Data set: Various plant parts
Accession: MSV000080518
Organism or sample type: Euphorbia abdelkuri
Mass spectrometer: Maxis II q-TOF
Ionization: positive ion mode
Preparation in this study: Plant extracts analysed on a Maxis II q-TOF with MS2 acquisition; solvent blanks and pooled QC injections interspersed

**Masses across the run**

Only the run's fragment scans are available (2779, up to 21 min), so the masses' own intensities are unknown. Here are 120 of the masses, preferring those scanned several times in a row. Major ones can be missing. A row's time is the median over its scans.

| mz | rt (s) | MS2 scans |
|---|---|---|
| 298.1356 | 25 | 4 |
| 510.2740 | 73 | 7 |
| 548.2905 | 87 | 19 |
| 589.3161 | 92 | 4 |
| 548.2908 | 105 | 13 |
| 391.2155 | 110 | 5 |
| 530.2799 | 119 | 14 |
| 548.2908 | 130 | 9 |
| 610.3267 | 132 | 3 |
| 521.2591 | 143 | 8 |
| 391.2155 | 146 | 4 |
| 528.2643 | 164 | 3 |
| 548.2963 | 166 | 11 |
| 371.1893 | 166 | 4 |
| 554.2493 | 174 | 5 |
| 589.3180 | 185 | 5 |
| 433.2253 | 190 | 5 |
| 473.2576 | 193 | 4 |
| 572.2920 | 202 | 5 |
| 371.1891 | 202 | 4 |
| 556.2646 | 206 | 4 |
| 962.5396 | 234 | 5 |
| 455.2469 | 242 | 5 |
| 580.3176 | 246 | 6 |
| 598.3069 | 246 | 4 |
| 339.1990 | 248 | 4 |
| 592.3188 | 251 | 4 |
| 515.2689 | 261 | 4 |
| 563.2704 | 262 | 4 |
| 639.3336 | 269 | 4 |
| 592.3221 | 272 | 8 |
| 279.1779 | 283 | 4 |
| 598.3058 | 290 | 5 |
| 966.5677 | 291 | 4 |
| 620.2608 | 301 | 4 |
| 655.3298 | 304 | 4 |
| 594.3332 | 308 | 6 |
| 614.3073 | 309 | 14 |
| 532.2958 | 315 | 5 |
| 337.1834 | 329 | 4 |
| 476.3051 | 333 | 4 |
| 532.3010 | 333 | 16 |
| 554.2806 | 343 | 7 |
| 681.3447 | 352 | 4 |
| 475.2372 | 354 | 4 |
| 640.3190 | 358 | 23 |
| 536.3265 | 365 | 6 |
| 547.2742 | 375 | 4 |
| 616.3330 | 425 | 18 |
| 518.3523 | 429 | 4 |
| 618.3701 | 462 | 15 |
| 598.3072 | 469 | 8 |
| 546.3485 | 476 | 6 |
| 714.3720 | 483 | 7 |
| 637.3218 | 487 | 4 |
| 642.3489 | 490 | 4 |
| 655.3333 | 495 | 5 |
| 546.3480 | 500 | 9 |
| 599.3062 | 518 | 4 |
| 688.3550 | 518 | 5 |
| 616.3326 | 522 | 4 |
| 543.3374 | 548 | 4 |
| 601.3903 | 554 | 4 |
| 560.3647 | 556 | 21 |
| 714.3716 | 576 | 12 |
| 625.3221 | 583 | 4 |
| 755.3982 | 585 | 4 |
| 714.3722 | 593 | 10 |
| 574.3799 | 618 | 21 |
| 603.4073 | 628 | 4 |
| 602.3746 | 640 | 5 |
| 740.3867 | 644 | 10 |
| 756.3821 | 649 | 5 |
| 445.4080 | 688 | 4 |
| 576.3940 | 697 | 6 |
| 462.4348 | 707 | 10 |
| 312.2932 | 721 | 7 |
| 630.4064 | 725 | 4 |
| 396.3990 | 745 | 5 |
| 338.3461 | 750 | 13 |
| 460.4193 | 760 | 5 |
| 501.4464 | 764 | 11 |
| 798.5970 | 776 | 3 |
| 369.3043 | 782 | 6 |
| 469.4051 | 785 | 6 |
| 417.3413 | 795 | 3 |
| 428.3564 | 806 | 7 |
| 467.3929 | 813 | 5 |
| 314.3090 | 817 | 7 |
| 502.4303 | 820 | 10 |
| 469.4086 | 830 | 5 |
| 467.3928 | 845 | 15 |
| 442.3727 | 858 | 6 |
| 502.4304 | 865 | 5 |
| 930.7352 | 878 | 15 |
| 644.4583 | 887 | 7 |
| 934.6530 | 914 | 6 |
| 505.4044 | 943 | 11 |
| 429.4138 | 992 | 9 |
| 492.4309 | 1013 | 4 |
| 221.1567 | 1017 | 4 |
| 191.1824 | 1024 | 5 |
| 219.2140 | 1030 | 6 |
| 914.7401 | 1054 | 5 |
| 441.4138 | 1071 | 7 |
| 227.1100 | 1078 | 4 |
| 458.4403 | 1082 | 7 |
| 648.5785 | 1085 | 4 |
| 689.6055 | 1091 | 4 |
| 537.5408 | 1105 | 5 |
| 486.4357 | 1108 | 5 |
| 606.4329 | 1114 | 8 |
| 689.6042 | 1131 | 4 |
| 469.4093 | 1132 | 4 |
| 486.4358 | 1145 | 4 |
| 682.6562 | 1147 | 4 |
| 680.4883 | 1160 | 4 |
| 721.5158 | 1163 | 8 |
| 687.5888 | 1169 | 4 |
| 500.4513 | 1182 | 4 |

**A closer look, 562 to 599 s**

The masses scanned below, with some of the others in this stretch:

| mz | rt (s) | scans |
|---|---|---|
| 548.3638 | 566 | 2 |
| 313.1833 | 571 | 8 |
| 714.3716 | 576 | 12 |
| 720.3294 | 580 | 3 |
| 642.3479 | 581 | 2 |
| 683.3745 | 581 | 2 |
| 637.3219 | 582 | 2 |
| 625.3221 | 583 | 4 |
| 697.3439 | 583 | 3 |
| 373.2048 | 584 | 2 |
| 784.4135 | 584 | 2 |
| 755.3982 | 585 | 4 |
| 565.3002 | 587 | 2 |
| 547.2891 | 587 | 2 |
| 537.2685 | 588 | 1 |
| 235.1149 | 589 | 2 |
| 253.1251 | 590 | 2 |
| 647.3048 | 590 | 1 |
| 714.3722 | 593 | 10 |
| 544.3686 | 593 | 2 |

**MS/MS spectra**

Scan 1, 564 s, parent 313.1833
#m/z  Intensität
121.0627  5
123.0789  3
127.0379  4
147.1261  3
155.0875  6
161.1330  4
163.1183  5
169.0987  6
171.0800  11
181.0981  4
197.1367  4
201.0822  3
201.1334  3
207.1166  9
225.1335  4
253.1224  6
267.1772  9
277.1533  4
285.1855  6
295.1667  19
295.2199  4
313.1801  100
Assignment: Best ion formula, uncertain: C20H25O3+. A better scan would help confirm this.

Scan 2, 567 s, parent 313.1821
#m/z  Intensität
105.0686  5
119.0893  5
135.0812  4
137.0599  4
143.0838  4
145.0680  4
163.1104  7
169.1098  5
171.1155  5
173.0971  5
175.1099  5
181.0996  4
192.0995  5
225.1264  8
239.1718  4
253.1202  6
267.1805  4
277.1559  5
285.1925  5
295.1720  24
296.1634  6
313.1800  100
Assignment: Best ion formula, uncertain: C20H25O3+.
Assigned peaks: 105.0686 = C8H9+; 135.0812 = C9H11O+; 137.0599 = C8H9O2+; 143.0838 = C11H11+; 163.1104 = C11H15O+; 171.1155 = C13H15+; 173.0971 = C12H13O+; 175.1099 = C12H15O+; 181.0996 = C14H13+; 225.1264 = C16H17O+ (loss of C4H8O2); 253.1202 = C17H17O2+ (loss of C3H8O); 277.1559 = C20H21O+ (loss of 2 H2O)

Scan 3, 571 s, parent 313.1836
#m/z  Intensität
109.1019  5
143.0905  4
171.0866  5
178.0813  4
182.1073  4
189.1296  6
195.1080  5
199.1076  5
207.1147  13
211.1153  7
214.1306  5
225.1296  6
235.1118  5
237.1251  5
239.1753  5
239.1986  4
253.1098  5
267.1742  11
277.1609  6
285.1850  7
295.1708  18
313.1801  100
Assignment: The ion is C20H25O3+. A better scan would help confirm this.
Assigned peaks: 109.1019 = C8H13+; 207.1147 = C16H15+; 225.1296 = C16H17O+ (loss of C4H8O2); 235.1118 = C17H15O+; 237.1251 = C17H17O+ (loss of C3H8O2); 267.1742 = C19H23O+ (loss of CH2O2); 277.1609 = C20H21O+ (loss of 2 H2O); 285.1850 = C19H25O2+ (loss of CO)

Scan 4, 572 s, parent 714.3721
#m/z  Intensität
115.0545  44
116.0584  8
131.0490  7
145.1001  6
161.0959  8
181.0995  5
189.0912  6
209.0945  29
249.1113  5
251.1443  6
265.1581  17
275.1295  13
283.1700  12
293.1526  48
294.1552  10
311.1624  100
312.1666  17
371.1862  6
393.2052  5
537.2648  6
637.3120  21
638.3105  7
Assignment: C42H52NO9+; most likely C42H48O9 as [M+NH4]+. No structure assigned.
Assigned peaks: 115.0545 = C9H7+; 131.0490 = C9H7O+; 145.1001 = C11H13+; 161.0959 = C11H13O+; 181.0995 = C14H13+; 189.0912 = C12H13O2+; 209.0945 = C15H13O+; 249.1113 = C14H17O4+; 251.1443 = C18H19O+; 265.1581 = C19H21O+; 283.1700 = C19H23O2+; 293.1526 = C20H21O2+; 311.1624 = C20H23O3+; 371.1862 = C22H27O5+; 393.2052 = C25H29O4+; 537.2648 = C35H37O5+; 637.3120 = C40H45O7+ (loss of C2H7NO2); 638.3105 = C39H44NO7+ (loss of C3H8O2)

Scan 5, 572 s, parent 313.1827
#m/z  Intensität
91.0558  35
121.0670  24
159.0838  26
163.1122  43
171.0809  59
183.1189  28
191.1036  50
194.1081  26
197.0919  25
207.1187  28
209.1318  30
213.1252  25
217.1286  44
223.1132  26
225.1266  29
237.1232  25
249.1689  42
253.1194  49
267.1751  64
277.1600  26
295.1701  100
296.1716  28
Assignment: Best ion formula, uncertain: C20H25O3+.
Assigned peaks: 91.0558 = C7H7+; 163.1122 = C11H15O+; 171.0809 = C12H11O+; 207.1187 = C16H15+; 209.1318 = C16H17+; 213.1252 = C15H17O+; 223.1132 = C16H15O+ (loss of C4H10O2); 225.1266 = C16H17O+ (loss of C4H8O2); 253.1194 = C17H17O2+ (loss of C3H8O); 267.1751 = C19H23O+ (loss of CH2O2); 277.1600 = C20H21O+ (loss of 2 H2O)

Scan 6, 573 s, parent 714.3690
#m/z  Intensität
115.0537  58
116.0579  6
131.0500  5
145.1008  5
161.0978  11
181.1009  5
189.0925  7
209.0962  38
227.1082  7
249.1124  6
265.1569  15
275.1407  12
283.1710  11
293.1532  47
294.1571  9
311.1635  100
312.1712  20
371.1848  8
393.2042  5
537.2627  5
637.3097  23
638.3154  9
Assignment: C42H52NO9+; most likely C42H48O9 as [M+NH4]+. No structure assigned.
Assigned peaks: 115.0537 = C9H7+; 131.0500 = C9H7O+; 145.1008 = C11H13+; 181.1009 = C14H13+; 189.0925 = C12H13O2+; 209.0962 = C15H13O+; 227.1082 = C15H15O2+; 249.1124 = C14H17O4+; 265.1569 = C19H21O+; 275.1407 = C20H19O+; 283.1710 = C19H23O2+; 293.1532 = C20H21O2+; 311.1635 = C20H23O3+; 371.1848 = C22H27O5+; 393.2042 = C25H29O4+; 537.2627 = C35H37O5+; 637.3097 = C40H45O7+ (loss of C2H7NO2)

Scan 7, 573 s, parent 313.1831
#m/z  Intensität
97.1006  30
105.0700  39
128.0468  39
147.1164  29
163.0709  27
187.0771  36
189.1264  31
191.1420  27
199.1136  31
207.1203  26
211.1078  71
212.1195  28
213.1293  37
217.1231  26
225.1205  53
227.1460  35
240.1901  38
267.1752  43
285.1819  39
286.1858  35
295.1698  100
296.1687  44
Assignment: Best ion formula, uncertain: C20H25O3+. A better scan would help confirm this.
Assigned peaks: 97.1006 = C7H13+; 105.0700 = C8H9+; 147.1164 = C11H15+; 187.0771 = C12H11O2+; 189.1264 = C13H17O+; 191.1420 = C13H19O+; 199.1136 = C14H15O+; 213.1293 = C15H17O+; 217.1231 = C14H17O2+ (loss of C6H8O); 267.1752 = C19H23O+ (loss of CH2O2); 285.1819 = C19H25O2+ (loss of CO)

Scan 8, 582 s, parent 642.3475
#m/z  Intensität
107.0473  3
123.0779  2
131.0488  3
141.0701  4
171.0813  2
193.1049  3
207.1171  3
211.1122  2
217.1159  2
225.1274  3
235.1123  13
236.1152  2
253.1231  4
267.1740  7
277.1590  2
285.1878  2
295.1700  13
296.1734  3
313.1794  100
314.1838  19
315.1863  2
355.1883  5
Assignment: Best ion formula, uncertain: C32H52NO12+.
Assigned peaks: 141.0701 = C11H9+; 235.1123 = C17H15O+; 267.1740 = C19H23O+

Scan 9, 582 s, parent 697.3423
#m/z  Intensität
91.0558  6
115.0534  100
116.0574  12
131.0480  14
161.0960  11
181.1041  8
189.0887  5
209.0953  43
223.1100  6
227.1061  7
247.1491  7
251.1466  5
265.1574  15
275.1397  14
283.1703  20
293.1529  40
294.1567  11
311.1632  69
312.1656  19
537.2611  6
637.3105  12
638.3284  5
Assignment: Best ion formula, uncertain: C42H49O9+.
Assigned peaks: 91.0558 = C7H7+; 115.0534 = C9H7+; 131.0480 = C9H7O+; 161.0960 = C11H13O+; 189.0887 = C12H13O2+; 209.0953 = C15H13O+; 223.1100 = C16H15O+; 227.1061 = C15H15O2+; 247.1491 = C19H19+; 251.1466 = C11H23O6+; 265.1574 = C19H21O+; 275.1397 = C20H19O+; 283.1703 = C19H23O2+; 293.1529 = C20H21O2+; 311.1632 = C20H23O3+; 537.2611 = C35H37O5+; 637.3105 = C40H45O7+ (loss of C2H4O2)

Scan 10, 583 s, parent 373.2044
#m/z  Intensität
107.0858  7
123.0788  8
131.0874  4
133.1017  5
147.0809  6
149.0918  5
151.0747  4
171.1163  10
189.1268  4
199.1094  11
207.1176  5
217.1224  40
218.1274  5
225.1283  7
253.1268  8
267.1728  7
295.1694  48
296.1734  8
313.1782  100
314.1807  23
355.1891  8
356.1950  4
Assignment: C22H29O5+; most likely C22H28O5 as [M+H]+. No structure assigned.
Assigned peaks: 107.0858 = C8H11+; 123.0788 = C8H11O+; 133.1017 = C10H13+; 147.0809 = C10H11O+; 151.0747 = C9H11O2+; 171.1163 = C13H15+; 189.1268 = C13H17O+; 199.1094 = C14H15O+; 207.1176 = C16H15+; 217.1224 = C14H17O2+; 225.1283 = C16H17O+; 267.1728 = C19H23O+; 355.1891 = C22H27O4+ (loss of H2O)

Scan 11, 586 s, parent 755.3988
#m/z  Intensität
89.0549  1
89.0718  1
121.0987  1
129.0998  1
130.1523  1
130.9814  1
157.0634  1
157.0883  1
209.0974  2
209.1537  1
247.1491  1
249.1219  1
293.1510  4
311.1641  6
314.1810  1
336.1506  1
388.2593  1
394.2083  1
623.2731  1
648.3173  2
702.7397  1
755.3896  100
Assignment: Small ions: 89.0718 C3H9N2O+. Formula candidates: C42H55N6O5S+ 0.24.

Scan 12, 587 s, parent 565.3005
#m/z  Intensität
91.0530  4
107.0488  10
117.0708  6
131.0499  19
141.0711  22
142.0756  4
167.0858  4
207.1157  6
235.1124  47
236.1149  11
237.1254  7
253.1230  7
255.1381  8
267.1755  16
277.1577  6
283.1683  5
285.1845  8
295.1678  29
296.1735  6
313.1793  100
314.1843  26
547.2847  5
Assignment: Best ion formula, uncertain: C30H45O10+.
Assigned peaks: 91.0530 = C7H7+; 107.0488 = C7H7O+; 117.0708 = C9H9+; 131.0499 = C9H7O+; 141.0711 = C11H9+; 167.0858 = C13H11+; 207.1157 = C16H15+; 235.1124 = C17H15O+; 237.1254 = C17H17O+; 253.1230 = C17H17O2+; 255.1381 = C17H19O2+; 267.1755 = C19H23O+; 277.1577 = C20H21O+; 283.1683 = C19H23O2+; 285.1845 = C19H25O2+; 547.2847 = C30H43O9+ (loss of H2O)

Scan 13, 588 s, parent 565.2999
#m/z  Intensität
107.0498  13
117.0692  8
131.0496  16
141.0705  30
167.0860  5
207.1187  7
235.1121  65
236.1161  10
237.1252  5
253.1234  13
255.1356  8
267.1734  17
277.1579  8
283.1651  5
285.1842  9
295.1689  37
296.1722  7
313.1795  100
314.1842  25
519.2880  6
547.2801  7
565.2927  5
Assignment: Best ion formula, uncertain: C30H45O10+.
Assigned peaks: 107.0498 = C7H7O+; 117.0692 = C9H9+; 131.0496 = C9H7O+; 141.0705 = C11H9+; 167.0860 = C13H11+; 207.1187 = C16H15+; 235.1121 = C17H15O+; 237.1252 = C17H17O+; 253.1234 = C17H17O2+; 255.1356 = C17H19O2+; 267.1734 = C19H23O+; 277.1579 = C20H21O+; 285.1842 = C19H25O2+; 519.2880 = C29H43O8+ (loss of CH2O2)

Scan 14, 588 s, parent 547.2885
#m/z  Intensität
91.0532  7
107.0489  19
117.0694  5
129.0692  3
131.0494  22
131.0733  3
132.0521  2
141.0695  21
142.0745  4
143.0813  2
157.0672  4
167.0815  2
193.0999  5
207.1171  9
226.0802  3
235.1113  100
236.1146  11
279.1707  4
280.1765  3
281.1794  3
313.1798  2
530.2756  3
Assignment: Formula candidates: C31H39N4O5+ 0.08.

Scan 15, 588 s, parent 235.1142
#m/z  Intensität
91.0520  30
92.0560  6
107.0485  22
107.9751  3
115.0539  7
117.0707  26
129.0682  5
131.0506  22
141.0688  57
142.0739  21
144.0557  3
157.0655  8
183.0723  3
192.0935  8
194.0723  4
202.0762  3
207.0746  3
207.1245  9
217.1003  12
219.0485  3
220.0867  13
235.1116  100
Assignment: C17H15O+; most likely C17H14O as [M+H]+. No structure assigned.
Assigned peaks: 107.0485 = C7H7O+; 115.0539 = C9H7+; 117.0707 = C9H9+; 129.0682 = C10H9+; 131.0506 = C9H7O+; 141.0688 = C11H9+ (loss of C6H6O); 157.0655 = C11H9O+ (loss of C6H6); 217.1003 = C17H13+ (loss of H2O); 235.1116 = C17H15O+ precursor

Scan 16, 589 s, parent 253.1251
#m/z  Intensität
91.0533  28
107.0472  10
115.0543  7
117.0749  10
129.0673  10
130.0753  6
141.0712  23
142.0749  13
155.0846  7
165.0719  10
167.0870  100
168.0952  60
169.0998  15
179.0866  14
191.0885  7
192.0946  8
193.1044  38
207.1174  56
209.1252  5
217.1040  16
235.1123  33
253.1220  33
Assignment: Best ion formula, uncertain: C17H17O2+. This ion alone may not settle the call.
Assigned peaks: 91.0533 = C7H7+; 107.0472 = C7H7O+; 115.0543 = C9H7+; 141.0712 = C11H9+; 155.0846 = C12H11+ (loss of C5H6O2); 167.0870 = C13H11+ (loss of C4H6O2); 179.0866 = C14H11+ (loss of C3H6O2); 207.1174 = C16H15+ (loss of CH2O2); 235.1123 = C17H15O+ (loss of H2O); 253.1220 = C17H17O2+ precursor

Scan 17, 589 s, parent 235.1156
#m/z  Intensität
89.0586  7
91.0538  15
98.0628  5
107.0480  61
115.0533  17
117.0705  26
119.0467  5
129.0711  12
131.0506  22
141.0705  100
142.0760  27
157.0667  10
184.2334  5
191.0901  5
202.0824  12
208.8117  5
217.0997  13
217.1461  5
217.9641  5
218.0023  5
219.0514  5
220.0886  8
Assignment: Formula candidates: C14H19OS+ 0.85. Assuming C14H19OS+: fragment formulas: 191.0901 C12H15S+, 157.0667 C8H13OS+, 141.0705 C11H9+, 117.0705 C9H9+, 115.0533 C9H7+, 107.0480 C7H7O+, 91.0538 C7H7+.

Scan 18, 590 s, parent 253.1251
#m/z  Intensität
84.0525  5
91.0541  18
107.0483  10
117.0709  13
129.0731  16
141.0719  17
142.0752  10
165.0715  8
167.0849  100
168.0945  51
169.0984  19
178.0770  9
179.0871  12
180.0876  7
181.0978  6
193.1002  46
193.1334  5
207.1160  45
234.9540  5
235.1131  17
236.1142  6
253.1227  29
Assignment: Losses from the precursor: H2O to 235.1131. Formula candidates: C17H17O2+ 0.64. If right, neutral C17H16O2, [M+H]+. Assuming C17H17O2+: fragments: 235.1131 C17H15O+, 207.1160 C16H15+, 193.1002 C15H13+, 179.0871 C14H11+, 167.0849 C13H11+, 165.0715 C13H9+, 117.0709 C9H9+, 107.0483 C7H7O+, 91.0541 C7H7+.

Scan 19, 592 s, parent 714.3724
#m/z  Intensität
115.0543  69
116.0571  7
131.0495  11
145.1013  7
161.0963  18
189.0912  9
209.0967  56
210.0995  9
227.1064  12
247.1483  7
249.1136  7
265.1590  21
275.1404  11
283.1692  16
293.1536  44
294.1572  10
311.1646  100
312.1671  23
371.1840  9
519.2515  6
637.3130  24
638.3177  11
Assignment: C42H52NO9+; most likely C42H48O9 as [M+NH4]+. No structure assigned.
Assigned peaks: 115.0543 = C9H7+; 131.0495 = C9H7O+; 145.1013 = C11H13+; 161.0963 = C11H13O+; 189.0912 = C12H13O2+; 209.0967 = C15H13O+; 227.1064 = C15H15O2+; 247.1483 = C19H19+; 249.1136 = C14H17O4+; 265.1590 = C19H21O+; 275.1404 = C20H19O+; 283.1692 = C19H23O2+; 293.1536 = C20H21O2+; 311.1646 = C20H23O3+; 371.1840 = C22H27O5+; 519.2515 = C35H35O4+; 637.3130 = C40H45O7+ (loss of C2H7NO2)

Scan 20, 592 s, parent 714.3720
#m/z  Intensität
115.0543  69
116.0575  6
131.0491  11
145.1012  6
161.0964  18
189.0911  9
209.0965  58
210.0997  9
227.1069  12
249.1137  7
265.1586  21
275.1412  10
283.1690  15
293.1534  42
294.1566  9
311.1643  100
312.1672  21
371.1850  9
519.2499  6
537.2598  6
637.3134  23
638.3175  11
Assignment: C42H52NO9+; most likely C42H48O9 as [M+NH4]+. No structure assigned.
Assigned peaks: 115.0543 = C9H7+; 131.0491 = C9H7O+; 145.1012 = C11H13+; 161.0964 = C11H13O+; 189.0911 = C12H13O2+; 209.0965 = C15H13O+; 227.1069 = C15H15O2+; 265.1586 = C19H21O+; 275.1412 = C20H19O+; 283.1690 = C19H23O2+; 293.1534 = C20H21O2+; 311.1643 = C20H23O3+; 371.1850 = C22H27O5+; 519.2499 = C35H35O4+; 537.2598 = C35H37O5+; 637.3134 = C40H45O7+ (loss of C2H7NO2)

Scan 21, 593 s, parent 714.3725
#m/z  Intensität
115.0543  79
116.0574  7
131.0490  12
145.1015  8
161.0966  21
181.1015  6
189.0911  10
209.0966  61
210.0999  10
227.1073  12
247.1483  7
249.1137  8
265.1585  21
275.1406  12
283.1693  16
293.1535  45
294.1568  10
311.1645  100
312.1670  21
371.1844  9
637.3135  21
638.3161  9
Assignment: C42H52NO9+; most likely C42H48O9 as [M+NH4]+. No structure assigned.
Assigned peaks: 115.0543 = C9H7+; 131.0490 = C9H7O+; 145.1015 = C11H13+; 161.0966 = C11H13O+; 181.1015 = C14H13+; 189.0911 = C12H13O2+; 209.0966 = C15H13O+; 227.1073 = C15H15O2+; 247.1483 = C19H19+; 249.1137 = C14H17O4+; 265.1585 = C19H21O+; 275.1406 = C20H19O+; 283.1693 = C19H23O2+; 293.1535 = C20H21O2+; 311.1645 = C20H23O3+; 371.1844 = C22H27O5+; 637.3135 = C40H45O7+ (loss of C2H7NO2)

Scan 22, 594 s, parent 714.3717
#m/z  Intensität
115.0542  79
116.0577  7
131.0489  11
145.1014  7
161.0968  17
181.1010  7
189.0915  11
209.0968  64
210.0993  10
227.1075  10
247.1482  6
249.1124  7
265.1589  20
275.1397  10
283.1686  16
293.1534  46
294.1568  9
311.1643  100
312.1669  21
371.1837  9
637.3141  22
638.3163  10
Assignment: C42H52NO9+; most likely C42H48O9 as [M+NH4]+. No structure assigned.
Assigned peaks: 115.0542 = C9H7+; 131.0489 = C9H7O+; 145.1014 = C11H13+; 161.0968 = C11H13O+; 181.1010 = C14H13+; 189.0915 = C12H13O2+; 209.0968 = C15H13O+; 227.1075 = C15H15O2+; 247.1482 = C19H19+; 249.1124 = C14H17O4+; 265.1589 = C19H21O+; 275.1397 = C20H19O+; 283.1686 = C19H23O2+; 293.1534 = C20H21O2+; 311.1643 = C20H23O3+; 371.1837 = C22H27O5+; 637.3141 = C40H45O7+ (loss of C2H7NO2)

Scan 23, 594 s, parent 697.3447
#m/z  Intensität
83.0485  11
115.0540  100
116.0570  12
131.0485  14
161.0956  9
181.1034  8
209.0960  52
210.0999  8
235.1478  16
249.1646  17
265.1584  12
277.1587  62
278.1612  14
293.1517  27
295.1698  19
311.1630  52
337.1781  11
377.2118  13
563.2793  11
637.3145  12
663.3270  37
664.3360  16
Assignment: Best ion formula, uncertain: C42H49O9+.
Assigned peaks: 83.0485 = C5H7O+; 115.0540 = C9H7+; 131.0485 = C9H7O+; 161.0956 = C11H13O+; 209.0960 = C15H13O+; 235.1478 = C18H19+; 249.1646 = C19H21+; 265.1584 = C19H21O+; 277.1587 = C20H21O+; 293.1517 = C20H21O2+; 311.1630 = C20H23O3+; 337.1781 = C22H25O3+; 563.2793 = C37H39O5+; 637.3145 = C40H45O7+ (loss of C2H4O2)

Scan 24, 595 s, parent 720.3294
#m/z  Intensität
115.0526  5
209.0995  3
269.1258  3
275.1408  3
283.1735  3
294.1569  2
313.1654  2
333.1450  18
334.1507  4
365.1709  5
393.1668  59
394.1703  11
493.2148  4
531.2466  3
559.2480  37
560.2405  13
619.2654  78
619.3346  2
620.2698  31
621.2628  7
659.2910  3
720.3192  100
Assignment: Formula candidates: C29H54NO19+ 0.08.

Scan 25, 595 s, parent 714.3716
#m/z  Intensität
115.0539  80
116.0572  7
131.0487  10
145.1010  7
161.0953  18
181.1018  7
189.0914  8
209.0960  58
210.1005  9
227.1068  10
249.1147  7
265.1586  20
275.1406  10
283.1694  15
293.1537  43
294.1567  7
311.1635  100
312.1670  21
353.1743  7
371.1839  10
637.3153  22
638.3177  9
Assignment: C42H52NO9+; most likely C42H48O9 as [M+NH4]+. No structure assigned.
Assigned peaks: 115.0539 = C9H7+; 131.0487 = C9H7O+; 145.1010 = C11H13+; 161.0953 = C11H13O+; 181.1018 = C14H13+; 189.0914 = C12H13O2+; 209.0960 = C15H13O+; 227.1068 = C15H15O2+; 265.1586 = C19H21O+; 275.1406 = C20H19O+; 283.1694 = C19H23O2+; 293.1537 = C20H21O2+; 311.1635 = C20H23O3+; 353.1743 = C22H25O4+; 371.1839 = C22H27O5+; 637.3153 = C40H45O7+ (loss of C2H7NO2)

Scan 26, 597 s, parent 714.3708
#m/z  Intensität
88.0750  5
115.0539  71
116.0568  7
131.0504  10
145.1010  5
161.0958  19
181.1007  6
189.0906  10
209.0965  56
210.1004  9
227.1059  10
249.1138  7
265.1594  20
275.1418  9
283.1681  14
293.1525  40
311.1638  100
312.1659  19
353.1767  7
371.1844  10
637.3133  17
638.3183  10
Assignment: C42H52NO9+; most likely C42H48O9 as [M+NH4]+. No structure assigned.
Assigned peaks: 115.0539 = C9H7+; 131.0504 = C9H7O+; 145.1010 = C11H13+; 161.0958 = C11H13O+; 181.1007 = C14H13+; 189.0906 = C12H13O2+; 209.0965 = C15H13O+; 227.1059 = C15H15O2+; 265.1594 = C19H21O+; 275.1418 = C20H19O+; 283.1681 = C19H23O2+; 293.1525 = C20H21O2+; 311.1638 = C20H23O3+; 371.1844 = C22H27O5+; 637.3133 = C40H45O7+ (loss of C2H7NO2)

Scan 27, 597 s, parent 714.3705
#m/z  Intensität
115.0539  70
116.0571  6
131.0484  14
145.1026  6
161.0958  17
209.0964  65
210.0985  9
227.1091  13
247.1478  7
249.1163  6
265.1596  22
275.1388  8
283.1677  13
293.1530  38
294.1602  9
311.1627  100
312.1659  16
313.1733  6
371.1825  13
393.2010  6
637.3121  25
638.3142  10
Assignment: C42H52NO9+; most likely C42H48O9 as [M+NH4]+. No structure assigned.
Assigned peaks: 115.0539 = C9H7+; 131.0484 = C9H7O+; 145.1026 = C11H13+; 161.0958 = C11H13O+; 209.0964 = C15H13O+; 247.1478 = C19H19+; 265.1596 = C19H21O+; 283.1677 = C19H23O2+; 293.1530 = C20H21O2+; 311.1627 = C20H23O3+; 393.2010 = C25H29O4+; 637.3121 = C40H45O7+ (loss of C2H7NO2)

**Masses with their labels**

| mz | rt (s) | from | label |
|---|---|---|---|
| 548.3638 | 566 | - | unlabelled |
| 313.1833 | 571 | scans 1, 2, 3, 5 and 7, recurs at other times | tentatively C20H25O3+ (perhaps background, or a peak's tail) |
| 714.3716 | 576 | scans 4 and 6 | probably C42H48O9 [M+NH4]+ |
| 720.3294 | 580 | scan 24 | unlabelled |
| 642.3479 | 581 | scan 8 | tentatively C32H52NO12+ |
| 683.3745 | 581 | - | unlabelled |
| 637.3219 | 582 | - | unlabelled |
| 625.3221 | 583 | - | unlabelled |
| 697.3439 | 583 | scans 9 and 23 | tentatively C42H49O9+ |
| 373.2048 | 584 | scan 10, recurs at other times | probably C22H28O5 [M+H]+ (perhaps background, or a peak's tail) |
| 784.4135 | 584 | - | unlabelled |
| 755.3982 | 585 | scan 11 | unlabelled |
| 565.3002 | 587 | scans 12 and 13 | tentatively C30H45O10+ |
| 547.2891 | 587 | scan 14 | unlabelled |
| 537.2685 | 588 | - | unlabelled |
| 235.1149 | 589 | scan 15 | probably C17H14O [M+H]+ |
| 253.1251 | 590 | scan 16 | tentatively C17H17O2+ |
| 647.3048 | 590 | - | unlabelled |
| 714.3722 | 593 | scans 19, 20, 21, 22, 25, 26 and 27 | probably C42H48O9 [M+NH4]+ |
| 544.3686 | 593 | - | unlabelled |